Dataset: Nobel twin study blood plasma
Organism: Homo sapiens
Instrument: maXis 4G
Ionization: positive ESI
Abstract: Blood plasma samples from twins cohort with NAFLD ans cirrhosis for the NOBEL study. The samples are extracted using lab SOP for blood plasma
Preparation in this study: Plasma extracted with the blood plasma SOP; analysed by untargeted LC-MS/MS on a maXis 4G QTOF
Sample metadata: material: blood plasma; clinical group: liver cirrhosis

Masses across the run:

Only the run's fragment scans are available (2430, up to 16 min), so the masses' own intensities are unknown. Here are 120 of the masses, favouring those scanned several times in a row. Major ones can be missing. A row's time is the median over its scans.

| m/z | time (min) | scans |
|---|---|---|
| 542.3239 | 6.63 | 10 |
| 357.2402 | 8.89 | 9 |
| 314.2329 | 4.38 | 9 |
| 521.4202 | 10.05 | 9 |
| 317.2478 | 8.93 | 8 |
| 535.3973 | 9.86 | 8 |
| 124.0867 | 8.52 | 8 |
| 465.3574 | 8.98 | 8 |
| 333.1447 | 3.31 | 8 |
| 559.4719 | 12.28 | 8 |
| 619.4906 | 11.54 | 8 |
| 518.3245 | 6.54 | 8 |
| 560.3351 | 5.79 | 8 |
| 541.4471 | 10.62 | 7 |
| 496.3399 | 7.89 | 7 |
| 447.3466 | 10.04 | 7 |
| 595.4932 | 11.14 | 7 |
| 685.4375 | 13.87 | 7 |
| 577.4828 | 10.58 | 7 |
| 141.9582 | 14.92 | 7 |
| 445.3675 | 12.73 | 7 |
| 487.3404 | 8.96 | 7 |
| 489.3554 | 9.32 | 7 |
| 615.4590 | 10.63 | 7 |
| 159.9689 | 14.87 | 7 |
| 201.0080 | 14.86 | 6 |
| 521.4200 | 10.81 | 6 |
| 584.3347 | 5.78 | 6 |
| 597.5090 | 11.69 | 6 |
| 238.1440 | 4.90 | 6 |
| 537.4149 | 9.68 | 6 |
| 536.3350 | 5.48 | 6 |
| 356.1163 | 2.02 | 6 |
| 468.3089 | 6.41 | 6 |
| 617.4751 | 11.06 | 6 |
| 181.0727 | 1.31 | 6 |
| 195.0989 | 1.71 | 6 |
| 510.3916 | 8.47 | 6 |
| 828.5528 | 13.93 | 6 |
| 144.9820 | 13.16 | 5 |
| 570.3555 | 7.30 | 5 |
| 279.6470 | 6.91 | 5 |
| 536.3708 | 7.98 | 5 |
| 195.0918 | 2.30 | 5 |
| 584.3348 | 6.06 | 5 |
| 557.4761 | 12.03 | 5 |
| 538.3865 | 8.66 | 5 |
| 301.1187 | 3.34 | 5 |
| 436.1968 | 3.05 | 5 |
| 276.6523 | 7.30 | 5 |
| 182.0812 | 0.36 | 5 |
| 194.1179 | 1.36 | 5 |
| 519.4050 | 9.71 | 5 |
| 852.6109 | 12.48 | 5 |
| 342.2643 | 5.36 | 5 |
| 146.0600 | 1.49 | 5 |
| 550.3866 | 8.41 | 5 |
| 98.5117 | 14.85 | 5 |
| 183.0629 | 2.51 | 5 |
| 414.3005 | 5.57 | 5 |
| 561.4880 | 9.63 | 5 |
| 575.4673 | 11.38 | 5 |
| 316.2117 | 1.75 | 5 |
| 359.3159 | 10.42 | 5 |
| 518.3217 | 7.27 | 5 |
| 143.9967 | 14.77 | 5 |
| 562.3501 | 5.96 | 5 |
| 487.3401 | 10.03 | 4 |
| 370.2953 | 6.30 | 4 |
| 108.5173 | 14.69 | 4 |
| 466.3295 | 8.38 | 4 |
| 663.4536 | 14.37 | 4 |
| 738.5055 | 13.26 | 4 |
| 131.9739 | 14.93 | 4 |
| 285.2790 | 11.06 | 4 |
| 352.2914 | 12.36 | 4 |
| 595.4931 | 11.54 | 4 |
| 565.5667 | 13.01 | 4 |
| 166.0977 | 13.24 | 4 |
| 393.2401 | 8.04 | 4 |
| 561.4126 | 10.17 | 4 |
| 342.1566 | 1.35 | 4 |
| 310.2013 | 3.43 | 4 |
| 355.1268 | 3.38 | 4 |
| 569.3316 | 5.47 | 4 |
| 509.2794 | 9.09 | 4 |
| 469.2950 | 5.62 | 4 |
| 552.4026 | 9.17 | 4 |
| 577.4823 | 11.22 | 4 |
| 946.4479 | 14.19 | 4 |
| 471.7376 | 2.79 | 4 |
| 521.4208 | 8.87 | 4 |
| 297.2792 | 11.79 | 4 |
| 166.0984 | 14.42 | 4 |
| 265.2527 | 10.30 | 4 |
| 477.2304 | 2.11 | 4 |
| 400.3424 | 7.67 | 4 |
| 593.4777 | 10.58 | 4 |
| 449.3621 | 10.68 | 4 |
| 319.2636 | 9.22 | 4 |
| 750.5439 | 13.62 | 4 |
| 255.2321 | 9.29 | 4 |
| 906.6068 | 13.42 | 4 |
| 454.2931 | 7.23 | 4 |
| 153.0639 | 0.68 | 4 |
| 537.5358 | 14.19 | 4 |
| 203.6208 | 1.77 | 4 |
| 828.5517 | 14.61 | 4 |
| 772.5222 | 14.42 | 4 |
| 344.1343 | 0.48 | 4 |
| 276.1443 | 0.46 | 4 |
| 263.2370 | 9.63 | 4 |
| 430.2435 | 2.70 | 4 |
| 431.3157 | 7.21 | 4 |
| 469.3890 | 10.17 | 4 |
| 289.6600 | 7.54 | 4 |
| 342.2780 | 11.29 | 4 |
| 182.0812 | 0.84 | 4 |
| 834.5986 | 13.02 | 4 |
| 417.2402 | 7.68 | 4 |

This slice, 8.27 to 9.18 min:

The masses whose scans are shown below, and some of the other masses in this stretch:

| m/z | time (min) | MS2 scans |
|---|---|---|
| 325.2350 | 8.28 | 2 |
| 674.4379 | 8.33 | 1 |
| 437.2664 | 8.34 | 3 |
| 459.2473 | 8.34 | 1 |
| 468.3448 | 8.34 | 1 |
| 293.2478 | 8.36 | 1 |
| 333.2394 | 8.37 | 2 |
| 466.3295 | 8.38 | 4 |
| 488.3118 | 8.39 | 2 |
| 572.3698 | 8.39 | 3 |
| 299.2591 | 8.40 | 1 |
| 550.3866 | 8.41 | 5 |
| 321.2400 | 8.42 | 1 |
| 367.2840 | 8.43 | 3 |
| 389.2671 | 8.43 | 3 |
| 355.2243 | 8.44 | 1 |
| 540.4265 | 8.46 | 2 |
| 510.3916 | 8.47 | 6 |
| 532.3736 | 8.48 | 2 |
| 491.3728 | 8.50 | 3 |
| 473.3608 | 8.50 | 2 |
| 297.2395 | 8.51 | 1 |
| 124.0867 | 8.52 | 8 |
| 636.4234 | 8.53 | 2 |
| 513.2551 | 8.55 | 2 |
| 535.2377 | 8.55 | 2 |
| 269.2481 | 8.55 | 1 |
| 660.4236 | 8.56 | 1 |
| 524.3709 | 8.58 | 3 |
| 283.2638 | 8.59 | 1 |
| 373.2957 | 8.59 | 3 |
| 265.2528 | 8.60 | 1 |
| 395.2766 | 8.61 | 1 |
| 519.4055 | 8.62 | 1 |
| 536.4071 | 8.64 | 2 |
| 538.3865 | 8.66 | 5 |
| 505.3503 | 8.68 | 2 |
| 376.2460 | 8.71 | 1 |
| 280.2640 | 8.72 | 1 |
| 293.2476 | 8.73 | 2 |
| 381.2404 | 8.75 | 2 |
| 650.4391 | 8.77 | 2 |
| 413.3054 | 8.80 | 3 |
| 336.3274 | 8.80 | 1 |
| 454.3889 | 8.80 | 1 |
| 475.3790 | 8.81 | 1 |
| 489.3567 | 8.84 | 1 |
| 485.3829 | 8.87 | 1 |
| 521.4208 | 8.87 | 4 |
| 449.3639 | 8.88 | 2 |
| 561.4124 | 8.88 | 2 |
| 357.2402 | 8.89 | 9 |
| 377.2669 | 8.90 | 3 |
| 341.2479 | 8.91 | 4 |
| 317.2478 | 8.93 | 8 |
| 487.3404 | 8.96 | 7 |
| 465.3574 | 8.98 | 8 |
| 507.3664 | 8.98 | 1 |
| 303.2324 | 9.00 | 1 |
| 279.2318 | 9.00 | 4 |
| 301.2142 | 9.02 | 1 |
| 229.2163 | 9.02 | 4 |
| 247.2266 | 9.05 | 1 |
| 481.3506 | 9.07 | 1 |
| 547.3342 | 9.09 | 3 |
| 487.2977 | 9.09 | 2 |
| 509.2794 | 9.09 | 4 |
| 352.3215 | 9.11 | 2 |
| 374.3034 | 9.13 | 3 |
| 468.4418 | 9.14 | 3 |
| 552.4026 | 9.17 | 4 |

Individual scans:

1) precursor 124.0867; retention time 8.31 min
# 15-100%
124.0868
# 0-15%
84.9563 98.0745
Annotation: Best ion formula, uncertain: C6H10N3+. A better scan would help confirm this.

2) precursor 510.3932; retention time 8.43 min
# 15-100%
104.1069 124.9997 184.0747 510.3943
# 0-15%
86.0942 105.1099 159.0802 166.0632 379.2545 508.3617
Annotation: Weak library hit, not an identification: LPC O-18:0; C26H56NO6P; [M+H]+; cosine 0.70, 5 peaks. Tentative formulas, best first: C26H57NO6P+, score 0.58. The first would be C26H56NO6P as [M+H]+. Under C26H57NO6P+: assigned ions: 166.0632 C5H13NO3P+, 159.0802 C11H11O+, 124.9997 C2H6O4P+, 104.1069 C5H14NO+.

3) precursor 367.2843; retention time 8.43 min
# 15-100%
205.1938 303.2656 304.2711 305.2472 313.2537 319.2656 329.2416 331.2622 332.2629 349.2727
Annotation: Fragments: 349.2727 C22H37O3+, 331.2622 C22H35O2+. Ion formula C22H39O4+; adduct and structure open.

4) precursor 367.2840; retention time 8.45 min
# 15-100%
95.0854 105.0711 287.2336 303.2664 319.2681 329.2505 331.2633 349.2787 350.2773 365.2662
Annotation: Fragment formulas: 331.2633 C22H35O2+, 95.0854 C7H11+. Ion formula C22H39O4+; adduct and structure open.

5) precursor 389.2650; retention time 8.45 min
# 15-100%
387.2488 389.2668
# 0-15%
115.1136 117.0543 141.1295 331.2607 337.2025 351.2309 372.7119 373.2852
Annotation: Best ion formula, uncertain: C22H38NaO4+. This ion alone may not settle the call.

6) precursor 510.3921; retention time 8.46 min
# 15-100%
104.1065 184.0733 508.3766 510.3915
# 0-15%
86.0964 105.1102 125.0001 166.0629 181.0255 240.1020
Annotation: Assigned ions: 184.0733 C5H15NO4P+, 166.0629 C5H13NO3P+, 125.0001 C2H6O4P+, 104.1065 C5H14NO+, 86.0964 C5H12N+. C26H57NO6P+; most likely C26H56NO6P as [M+H]+. No structure assigned. Likely class: Glycerophospholipids.

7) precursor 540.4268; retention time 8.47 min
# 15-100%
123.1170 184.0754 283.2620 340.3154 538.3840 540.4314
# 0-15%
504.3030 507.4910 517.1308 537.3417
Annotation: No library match. No confident formula. Small ions: 123.1170 C9H15+.

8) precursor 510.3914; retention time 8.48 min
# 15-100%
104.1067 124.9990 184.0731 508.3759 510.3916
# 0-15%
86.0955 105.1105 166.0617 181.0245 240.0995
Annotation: Assigned ions: 184.0731 C5H15NO4P+, 124.9990 C2H6O4P+, 104.1067 C5H14NO+, 86.0955 C5H12N+. Ion formula C26H57NO6P+; adduct and structure open.

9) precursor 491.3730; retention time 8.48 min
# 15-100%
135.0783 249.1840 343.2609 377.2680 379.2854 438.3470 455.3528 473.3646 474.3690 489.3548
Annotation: Assigned product ions: 377.2680 C23H37O4+, 249.1840 C16H25O2+. Ion formula C30H51O5+; adduct and structure open.

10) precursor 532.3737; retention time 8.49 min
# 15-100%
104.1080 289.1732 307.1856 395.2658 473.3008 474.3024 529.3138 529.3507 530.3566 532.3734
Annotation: Elutes with scan 6, and the two masses fit one molecule, C26H56NO6P, as [M+H]+ there and [M+Na]+ here. So this ion is probably C26H56NNaO6P+.

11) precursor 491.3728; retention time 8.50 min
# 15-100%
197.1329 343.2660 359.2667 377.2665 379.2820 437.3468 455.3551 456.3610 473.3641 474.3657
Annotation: Ion formula C30H51O5+; adduct and structure open. A better scan would help confirm this.

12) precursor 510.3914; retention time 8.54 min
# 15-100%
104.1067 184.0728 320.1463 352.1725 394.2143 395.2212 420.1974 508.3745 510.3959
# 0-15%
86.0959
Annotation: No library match. No confident formula. Small ions: 104.1067 C5H14NO+, 86.0959 C5H12N+. Commonly read as 104.1067 (choline), though other structures fit.

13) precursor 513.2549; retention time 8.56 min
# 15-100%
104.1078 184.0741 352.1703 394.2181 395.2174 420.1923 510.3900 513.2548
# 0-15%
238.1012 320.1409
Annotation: Assigned product ions: 352.1703 C22H23FNO2+, 238.1012 C16H13FN+. C32H34FN2O3+; most likely C32H33FN2O3 as [M+H]+. No structure assigned.

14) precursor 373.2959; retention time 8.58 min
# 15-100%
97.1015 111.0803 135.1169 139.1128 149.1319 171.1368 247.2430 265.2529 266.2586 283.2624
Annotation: Fragment formulas: 283.2624 C18H35O2+, 97.1015 C7H13+. C21H41O5+; most likely C21H40O5 as [M+H]+. No structure assigned.

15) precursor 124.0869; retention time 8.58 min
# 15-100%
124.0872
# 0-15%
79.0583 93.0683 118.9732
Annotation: C6H10N3+; most likely C6H9N3 as [M+H]+. No structure assigned.

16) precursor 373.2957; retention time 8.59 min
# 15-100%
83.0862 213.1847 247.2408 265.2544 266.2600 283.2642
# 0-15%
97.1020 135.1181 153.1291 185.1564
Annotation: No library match. No confident formula.

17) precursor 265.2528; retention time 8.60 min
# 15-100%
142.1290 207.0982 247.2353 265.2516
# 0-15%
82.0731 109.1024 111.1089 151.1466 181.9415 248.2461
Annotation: Best ion formula, uncertain: C18H33O+. This ion alone may not settle the call.

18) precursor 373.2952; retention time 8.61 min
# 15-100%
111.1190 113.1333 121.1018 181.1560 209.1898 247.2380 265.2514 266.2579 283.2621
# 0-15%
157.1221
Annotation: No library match. No confident formula. Small ions: 157.1221 C9H17O2+.

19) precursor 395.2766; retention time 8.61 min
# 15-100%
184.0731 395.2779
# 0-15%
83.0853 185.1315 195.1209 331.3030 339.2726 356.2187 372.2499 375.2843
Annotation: Comes out with scan 14, and together they fit one molecule, C21H40O5, as [M+H]+ there and [M+Na]+ here. Without that clue: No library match. No confident formula. Small ions: 83.0853 C6H11+.

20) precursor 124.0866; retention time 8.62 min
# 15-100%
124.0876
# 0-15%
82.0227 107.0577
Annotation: Ion formula C6H10N3+; adduct and structure open. A better scan would help confirm this.

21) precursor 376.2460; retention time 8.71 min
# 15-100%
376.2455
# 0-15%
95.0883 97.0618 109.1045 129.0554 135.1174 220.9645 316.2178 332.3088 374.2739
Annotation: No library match. No confident formula.

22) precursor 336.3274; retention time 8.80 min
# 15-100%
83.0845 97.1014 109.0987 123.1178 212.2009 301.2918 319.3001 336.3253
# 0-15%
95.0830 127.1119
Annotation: Best ion formula, uncertain: C22H42NO+. A better scan would help confirm this.

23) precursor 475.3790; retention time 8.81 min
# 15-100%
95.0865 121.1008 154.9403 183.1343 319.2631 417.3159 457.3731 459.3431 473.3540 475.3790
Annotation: Assigned ions: 319.2631 C21H35O2+, 121.1008 C9H13+. Best ion formula, uncertain: C30H51O4+.

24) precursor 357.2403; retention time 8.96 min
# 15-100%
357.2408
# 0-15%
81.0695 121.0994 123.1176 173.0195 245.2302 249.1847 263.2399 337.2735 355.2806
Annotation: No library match. No confident formula. Small ions: 81.0695 C6H9+.

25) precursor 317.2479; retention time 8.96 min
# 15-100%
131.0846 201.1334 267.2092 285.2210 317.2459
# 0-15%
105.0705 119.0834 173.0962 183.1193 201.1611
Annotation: Peaks explained: 285.2210 C20H29O+, 267.2092 C20H27+, 131.0846 C10H11+. Ion formula C21H33O2+; adduct and structure open.

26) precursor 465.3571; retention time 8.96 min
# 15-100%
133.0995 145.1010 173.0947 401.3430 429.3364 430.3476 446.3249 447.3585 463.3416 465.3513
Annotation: Peaks explained: 429.3364 C28H45O3+, 173.0947 C12H13O+, 145.1010 C11H13+. Best ion formula, uncertain: C28H49O5+.

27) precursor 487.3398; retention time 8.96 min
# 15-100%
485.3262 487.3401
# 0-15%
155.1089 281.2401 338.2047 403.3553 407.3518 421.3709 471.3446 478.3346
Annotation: Best ion formula, uncertain: C30H47O5+. A better scan would help confirm this.

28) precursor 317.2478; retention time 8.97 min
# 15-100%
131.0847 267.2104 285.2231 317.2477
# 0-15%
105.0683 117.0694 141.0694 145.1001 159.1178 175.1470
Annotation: Fragments: 267.2104 C20H27+, 175.1470 C13H19+, 145.1001 C11H13+, 141.0694 C11H9+, 131.0847 C10H11+, 117.0694 C9H9+. Ion formula C21H33O2+; adduct and structure open.

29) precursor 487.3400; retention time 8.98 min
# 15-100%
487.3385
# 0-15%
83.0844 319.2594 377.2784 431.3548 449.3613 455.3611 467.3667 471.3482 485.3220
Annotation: Best ion formula, uncertain: C30H47O5+. A better scan would help confirm this.

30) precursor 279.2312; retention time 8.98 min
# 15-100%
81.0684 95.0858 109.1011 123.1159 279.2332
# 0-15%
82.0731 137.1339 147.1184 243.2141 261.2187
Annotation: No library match. No confident formula. Mass differences fit H2O to 261.2187. Small ions: 109.1011 C8H13+.

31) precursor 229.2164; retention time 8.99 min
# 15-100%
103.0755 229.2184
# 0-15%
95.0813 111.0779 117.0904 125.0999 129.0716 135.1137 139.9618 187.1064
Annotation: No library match. No confident formula. Small ions: 117.0904 C6H13O2+, 103.0755 C5H11O2+.

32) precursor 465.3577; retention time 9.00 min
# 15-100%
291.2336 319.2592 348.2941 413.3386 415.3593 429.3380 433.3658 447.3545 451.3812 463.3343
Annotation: Ion formula C28H49O5+; adduct and structure open. A better scan would help confirm this. Some main peaks are unassigned, so the spectrum may be mixed.

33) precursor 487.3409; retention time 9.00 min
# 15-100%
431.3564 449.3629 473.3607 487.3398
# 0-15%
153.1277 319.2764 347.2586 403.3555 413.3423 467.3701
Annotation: Best ion formula, uncertain: C30H47O5+. A better scan would help confirm this.

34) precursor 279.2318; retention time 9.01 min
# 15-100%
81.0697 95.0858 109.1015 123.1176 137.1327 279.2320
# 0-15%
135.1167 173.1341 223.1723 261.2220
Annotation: Fragments: 137.1327 C10H17+, 109.1015 C8H13+, 95.0858 C7H11+, 81.0697 C6H9+. Probably FA 18:3, C18H30O2, as [M+H]+.

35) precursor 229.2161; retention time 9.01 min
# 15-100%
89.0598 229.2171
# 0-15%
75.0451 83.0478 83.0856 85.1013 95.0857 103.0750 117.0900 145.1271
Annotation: Assigned ions: 117.0900 C6H13O2+, 103.0750 C5H11O2+, 85.1013 C6H13+. Ion formula C14H29O2+; adduct and structure open.

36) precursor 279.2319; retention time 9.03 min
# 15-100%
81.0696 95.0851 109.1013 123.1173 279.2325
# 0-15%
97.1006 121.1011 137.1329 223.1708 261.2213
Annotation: Assigned product ions: 109.1013 C8H13+, 81.0696 C6H9+. Probably FA 18:3, C18H30O2, as [M+H]+.

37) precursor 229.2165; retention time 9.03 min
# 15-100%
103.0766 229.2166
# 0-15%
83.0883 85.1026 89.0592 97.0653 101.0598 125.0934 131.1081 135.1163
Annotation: Ion formula C14H29O2+; adduct and structure open. A better scan would help confirm this.

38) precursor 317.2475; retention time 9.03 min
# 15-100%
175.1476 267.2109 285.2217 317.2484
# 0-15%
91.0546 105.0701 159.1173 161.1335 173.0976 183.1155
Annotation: Peaks explained: 267.2109 C20H27+, 175.1476 C13H19+. C21H33O2+; most likely C21H32O2 as [M+H]+. No structure assigned.

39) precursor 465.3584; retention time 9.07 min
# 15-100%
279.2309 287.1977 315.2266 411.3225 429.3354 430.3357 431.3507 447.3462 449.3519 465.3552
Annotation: Ion formula C28H49O5+; adduct and structure open. A better scan would help confirm this.

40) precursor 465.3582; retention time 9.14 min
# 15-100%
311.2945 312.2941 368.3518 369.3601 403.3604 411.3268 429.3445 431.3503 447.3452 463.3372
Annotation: Best ion formula, uncertain: C28H49O5+.

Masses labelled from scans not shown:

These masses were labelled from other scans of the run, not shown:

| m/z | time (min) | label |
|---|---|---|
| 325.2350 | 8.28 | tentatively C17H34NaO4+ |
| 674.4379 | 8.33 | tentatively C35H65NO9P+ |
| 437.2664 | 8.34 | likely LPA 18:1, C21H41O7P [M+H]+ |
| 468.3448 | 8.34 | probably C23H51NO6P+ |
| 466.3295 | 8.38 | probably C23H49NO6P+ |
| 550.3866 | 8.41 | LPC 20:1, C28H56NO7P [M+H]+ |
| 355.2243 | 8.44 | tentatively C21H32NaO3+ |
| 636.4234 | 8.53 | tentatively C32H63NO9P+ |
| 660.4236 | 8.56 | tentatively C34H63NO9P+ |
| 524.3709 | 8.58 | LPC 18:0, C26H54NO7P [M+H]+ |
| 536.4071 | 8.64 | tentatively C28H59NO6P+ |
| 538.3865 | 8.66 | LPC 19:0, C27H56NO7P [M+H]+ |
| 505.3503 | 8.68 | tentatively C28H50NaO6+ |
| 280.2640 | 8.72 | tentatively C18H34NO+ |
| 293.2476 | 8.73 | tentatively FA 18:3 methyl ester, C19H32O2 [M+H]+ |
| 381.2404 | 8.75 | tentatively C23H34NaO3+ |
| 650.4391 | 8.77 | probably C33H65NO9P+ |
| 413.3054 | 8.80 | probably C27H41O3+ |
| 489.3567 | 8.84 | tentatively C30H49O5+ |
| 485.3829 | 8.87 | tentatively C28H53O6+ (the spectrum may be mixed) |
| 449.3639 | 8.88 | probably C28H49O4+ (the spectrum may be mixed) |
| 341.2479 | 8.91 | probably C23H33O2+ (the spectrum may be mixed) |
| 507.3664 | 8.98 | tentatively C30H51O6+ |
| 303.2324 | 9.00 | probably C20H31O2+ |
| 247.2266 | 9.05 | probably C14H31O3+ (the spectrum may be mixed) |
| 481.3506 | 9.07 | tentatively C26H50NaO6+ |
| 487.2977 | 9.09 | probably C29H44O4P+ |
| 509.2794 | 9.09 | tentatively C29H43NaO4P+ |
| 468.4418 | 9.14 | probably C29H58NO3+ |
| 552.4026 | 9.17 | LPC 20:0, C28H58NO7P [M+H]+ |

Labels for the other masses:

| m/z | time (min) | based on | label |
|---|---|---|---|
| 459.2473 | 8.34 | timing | probably [M+Na]+ of the molecule that gives 437.2664 (likely LPA 18:1) |
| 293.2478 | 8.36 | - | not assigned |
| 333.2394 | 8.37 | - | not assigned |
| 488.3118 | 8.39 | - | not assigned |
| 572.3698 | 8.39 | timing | probably [M+Na]+ of the molecule that gives 550.3866 (LPC 20:1) |
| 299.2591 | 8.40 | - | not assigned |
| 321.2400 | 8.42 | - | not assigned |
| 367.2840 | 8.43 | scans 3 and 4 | probably C22H39O4+ |
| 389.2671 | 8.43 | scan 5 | tentatively C22H38NaO4+ |
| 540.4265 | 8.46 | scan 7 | not assigned |
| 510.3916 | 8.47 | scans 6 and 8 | probably C26H56NO6P [M+H]+ |
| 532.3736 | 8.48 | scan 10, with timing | probably [M+Na]+ of the molecule that gives 510.3916 (C26H56NO6P) |
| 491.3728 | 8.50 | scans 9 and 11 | probably C30H51O5+ |
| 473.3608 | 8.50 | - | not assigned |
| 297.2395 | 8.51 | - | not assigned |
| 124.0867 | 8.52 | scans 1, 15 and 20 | probably C6H9N3 [M+H]+ |
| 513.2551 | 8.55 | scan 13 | probably C32H33FN2O3 [M+H]+ |
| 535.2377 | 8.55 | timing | probably [M+Na]+ of the molecule that gives 513.2551 (C32H33FN2O3) |
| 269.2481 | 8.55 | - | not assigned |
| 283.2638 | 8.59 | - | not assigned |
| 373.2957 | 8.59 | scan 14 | probably C21H40O5 [M+H]+ |
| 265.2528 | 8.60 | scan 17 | tentatively C18H33O+ |
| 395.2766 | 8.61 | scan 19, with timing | probably [M+Na]+ of the molecule that gives 373.2957 (C21H40O5) |
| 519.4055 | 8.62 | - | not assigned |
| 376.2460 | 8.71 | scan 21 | not assigned |
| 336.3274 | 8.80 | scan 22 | tentatively C22H42NO+ |
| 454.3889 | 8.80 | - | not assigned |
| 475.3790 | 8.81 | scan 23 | tentatively C30H51O4+ |
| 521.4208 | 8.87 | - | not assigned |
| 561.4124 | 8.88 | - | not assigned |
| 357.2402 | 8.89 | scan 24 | not assigned |
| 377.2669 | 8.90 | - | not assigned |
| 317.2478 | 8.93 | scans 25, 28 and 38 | probably C21H32O2 [M+H]+ |
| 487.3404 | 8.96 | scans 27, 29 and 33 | tentatively C30H47O5+ |
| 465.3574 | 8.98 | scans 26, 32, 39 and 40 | tentatively C28H49O5+ |
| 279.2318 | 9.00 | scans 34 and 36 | likely FA 18:3, C18H30O2 [M+H]+ |
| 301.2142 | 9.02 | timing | probably [M+Na]+ of the molecule that gives 279.2318 (likely FA 18:3) |
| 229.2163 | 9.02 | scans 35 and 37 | probably C14H29O2+ |
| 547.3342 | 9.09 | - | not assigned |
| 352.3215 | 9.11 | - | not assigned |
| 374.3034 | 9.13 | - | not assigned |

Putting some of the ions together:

- At 8.34 min, 2 masses probably come from one molecule, likely LPA 18:1 (C21H41O7P): 437.2664 [M+H]+ and 459.2473 [M+Na]+.
- At 8.41 min, 2 masses probably come from one molecule, LPC 20:1 (C28H56NO7P): 550.3866 [M+H]+ and 572.3698 [M+Na]+.
- At 8.47 min, 2 masses probably come from one molecule, C26H56NO6P: 510.3916 [M+H]+ and 532.3736 [M+Na]+.
- At 8.55 min, 2 masses probably come from one molecule, C32H33FN2O3: 513.2551 [M+H]+ and 535.2377 [M+Na]+.
- At 8.59 min, 2 masses probably come from one molecule, C21H40O5: 373.2957 [M+H]+ and 395.2766 [M+Na]+.
- At 9.00 min, 2 masses probably come from one molecule, likely FA 18:3 (C18H30O2): 279.2318 [M+H]+ and 301.2142 [M+Na]+.